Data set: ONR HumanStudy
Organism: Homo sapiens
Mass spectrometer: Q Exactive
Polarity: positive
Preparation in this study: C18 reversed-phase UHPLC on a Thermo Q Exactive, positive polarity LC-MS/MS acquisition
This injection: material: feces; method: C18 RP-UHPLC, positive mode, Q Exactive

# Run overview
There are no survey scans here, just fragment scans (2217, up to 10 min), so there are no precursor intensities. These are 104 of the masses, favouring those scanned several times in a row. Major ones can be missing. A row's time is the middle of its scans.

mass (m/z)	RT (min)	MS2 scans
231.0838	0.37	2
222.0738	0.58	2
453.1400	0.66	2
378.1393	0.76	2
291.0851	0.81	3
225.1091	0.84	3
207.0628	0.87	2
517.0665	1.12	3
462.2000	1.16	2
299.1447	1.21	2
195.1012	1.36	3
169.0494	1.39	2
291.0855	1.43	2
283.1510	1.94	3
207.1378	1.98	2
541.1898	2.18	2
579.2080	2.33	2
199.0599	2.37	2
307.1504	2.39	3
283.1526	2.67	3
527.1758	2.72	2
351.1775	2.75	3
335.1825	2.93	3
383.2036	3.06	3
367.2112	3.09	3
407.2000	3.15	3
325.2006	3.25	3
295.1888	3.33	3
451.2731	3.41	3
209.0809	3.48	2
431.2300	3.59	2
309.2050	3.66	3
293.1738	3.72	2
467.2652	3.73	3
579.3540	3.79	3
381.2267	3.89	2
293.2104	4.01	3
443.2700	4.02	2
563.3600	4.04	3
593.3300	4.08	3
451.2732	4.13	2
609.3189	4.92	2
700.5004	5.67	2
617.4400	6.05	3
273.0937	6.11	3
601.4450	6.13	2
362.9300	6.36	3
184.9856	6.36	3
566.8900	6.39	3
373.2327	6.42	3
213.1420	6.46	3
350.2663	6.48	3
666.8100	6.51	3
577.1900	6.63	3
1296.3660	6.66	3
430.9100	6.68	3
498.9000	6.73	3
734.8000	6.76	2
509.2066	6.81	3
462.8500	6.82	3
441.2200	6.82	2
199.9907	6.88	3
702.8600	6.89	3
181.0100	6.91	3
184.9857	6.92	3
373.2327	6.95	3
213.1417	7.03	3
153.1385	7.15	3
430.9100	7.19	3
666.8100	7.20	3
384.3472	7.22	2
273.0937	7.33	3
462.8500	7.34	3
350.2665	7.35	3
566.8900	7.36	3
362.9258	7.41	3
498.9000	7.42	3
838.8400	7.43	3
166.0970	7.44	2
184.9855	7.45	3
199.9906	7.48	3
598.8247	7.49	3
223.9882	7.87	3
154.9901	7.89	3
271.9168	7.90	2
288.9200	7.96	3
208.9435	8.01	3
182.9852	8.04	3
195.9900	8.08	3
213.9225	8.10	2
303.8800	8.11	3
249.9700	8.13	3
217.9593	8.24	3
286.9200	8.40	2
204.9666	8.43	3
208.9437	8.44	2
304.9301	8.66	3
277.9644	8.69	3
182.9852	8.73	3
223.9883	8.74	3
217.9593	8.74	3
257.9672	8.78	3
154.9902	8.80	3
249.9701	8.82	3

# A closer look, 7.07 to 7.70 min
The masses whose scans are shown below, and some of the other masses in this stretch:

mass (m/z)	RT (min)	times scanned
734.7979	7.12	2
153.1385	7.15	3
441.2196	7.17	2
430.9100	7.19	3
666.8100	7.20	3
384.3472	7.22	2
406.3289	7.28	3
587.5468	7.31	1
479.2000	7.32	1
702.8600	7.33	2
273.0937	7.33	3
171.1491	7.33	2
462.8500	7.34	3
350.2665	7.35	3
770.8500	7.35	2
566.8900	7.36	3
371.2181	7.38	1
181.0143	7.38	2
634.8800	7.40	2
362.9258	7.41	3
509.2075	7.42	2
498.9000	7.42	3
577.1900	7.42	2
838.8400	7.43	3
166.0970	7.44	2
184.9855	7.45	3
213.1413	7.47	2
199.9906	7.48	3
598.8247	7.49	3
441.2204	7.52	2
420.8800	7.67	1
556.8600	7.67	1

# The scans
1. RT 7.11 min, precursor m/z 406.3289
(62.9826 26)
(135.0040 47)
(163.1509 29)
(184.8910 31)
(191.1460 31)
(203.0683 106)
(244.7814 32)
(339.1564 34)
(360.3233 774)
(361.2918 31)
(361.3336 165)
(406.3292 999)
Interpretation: Mass differences fit CH2O2 to 360.3233. [M+H]+ of C25H43NO3; a weak lead is 2-(hexadecylamino)-3-(4-hydroxyphenyl)propanoic acid, CCCCCCCCCCCCCCCCNC(Cc1ccc(O)cc1)C(=O)O or something close to it. This scan alone may not settle the call. (p = 0.54)

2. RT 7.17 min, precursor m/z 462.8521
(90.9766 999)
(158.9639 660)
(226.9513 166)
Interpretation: Probably not a sample metabolite as such: salt cluster ion, C4H8O10Cl2Na6K+. (p = 0.87)

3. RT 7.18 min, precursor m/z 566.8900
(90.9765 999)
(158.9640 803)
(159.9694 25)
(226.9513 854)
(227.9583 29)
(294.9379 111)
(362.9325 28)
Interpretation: Likely salt cluster ion. (p = 0.80)

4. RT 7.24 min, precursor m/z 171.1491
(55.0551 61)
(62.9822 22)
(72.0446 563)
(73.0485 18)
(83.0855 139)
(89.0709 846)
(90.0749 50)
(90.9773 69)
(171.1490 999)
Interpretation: Fragments: 89.0709 C3H9N2O+, 83.0855 C6H11+, 72.0446 C3H6NO+. Likely 3-Cyclohexyl-1,1-dimethylurea, CN(C)C(=O)NC1CCCCC1 (C9H18N2O, [M+H]+). (p = 0.72).
Chance of each structure for C9H18N2O [M+H]+: 3-Cyclohexyl-1,1-dimethylurea, CN(C)C(=O)NC1CCCCC1, p=72%; something else, p=28%

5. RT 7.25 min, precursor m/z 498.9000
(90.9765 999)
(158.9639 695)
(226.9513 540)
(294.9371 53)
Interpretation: Likely salt cluster ion. (p = 0.96)

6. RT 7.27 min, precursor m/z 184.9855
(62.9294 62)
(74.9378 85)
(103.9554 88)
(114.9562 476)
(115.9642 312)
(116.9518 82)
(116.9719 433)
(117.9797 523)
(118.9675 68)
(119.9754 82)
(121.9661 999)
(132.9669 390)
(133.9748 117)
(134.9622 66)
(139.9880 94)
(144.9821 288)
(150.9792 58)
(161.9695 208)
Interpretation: Likely inorganic or metal-containing ion. (p = 0.80)

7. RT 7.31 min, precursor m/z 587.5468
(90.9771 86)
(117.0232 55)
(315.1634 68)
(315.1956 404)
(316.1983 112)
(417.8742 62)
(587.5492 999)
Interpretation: Likely inorganic or metal-containing ion. This scan alone may not settle the call. (p = 0.78)

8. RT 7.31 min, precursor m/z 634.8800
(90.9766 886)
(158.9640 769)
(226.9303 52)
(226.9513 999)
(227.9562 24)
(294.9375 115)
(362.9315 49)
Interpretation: Likely salt cluster ion. (p = 0.80)

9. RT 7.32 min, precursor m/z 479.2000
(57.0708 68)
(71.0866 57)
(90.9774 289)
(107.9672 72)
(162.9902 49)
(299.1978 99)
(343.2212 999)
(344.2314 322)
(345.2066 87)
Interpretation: By mass alone: 71.0866 C5H11+, 57.0708 C4H9+. No formula scored well. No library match.

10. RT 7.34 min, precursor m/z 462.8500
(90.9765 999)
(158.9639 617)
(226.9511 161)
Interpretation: Probably not a sample metabolite as such: salt cluster ion, C4H8O10Cl2Na6K+. (p = 0.87)

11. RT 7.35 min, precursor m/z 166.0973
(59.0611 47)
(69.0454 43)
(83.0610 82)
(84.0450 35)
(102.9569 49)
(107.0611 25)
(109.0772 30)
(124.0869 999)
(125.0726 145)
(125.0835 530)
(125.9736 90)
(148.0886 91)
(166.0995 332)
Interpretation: Mass differences fit C2H2O to 124.0869. C8H12N3O+; most likely C8H11N3O as [M+H]+. No structure assigned. (p = 0.88).
Chance of each structure for C8H11N3O [M+H]+: N-(2,5-dimethylpyrimidin-4-yl)acetamide, CC(=O)Nc1nc(C)ncc1C (in silico), p=9%; CC(=O)Nc1cnc(C)nc1C (in silico), p=4%; CC(=O)Nc1nc(C)cnc1C (in silico), p=4%; something else, p=83%

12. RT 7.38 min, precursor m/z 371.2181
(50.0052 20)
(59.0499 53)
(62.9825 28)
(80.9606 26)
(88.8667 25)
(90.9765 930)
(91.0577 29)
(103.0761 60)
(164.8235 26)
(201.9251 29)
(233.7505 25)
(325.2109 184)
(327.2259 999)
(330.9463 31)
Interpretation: Mass differences fit CH2O2 to 325.2109. By mass alone: 59.0499 C3H7O+. No formula scored well. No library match.

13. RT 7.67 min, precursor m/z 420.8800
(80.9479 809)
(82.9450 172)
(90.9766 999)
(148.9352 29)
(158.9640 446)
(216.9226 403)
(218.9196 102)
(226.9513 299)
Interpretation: Likely inorganic or metal-containing ion. (p = 0.80)

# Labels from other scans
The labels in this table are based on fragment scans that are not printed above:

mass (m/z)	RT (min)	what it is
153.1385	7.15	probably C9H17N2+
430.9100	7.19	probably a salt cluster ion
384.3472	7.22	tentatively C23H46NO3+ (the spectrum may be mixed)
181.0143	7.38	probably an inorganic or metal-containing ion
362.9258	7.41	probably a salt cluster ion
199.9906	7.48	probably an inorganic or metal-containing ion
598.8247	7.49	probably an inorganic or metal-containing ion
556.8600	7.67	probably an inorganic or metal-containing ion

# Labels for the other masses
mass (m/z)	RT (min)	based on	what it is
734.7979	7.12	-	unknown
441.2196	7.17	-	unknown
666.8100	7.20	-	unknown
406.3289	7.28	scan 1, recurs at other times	tentatively 2-(hexadecylamino)-3-(4-hydroxyphenyl)propanoic acid or an isomer, C25H43NO3 [M+H]+ (perhaps background, or a peak's tail)
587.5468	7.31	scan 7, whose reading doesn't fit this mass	unknown
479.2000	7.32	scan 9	unknown
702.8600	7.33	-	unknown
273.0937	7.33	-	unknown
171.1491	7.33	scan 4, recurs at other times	likely 3-Cyclohexyl-1,1-dimethylurea, C9H18N2O [M+H]+ (perhaps background, or a peak's tail)
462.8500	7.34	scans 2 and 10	probably a salt cluster ion
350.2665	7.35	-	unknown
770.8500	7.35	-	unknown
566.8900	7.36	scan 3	probably a salt cluster ion
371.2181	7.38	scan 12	unknown
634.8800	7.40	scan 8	probably a salt cluster ion
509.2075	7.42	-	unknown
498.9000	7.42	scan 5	probably a salt cluster ion
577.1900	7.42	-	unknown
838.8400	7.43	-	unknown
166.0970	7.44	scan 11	probably C8H11N3O [M+H]+
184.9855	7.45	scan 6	probably an inorganic or metal-containing ion
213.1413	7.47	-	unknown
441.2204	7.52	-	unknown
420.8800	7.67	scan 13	probably an inorganic or metal-containing ion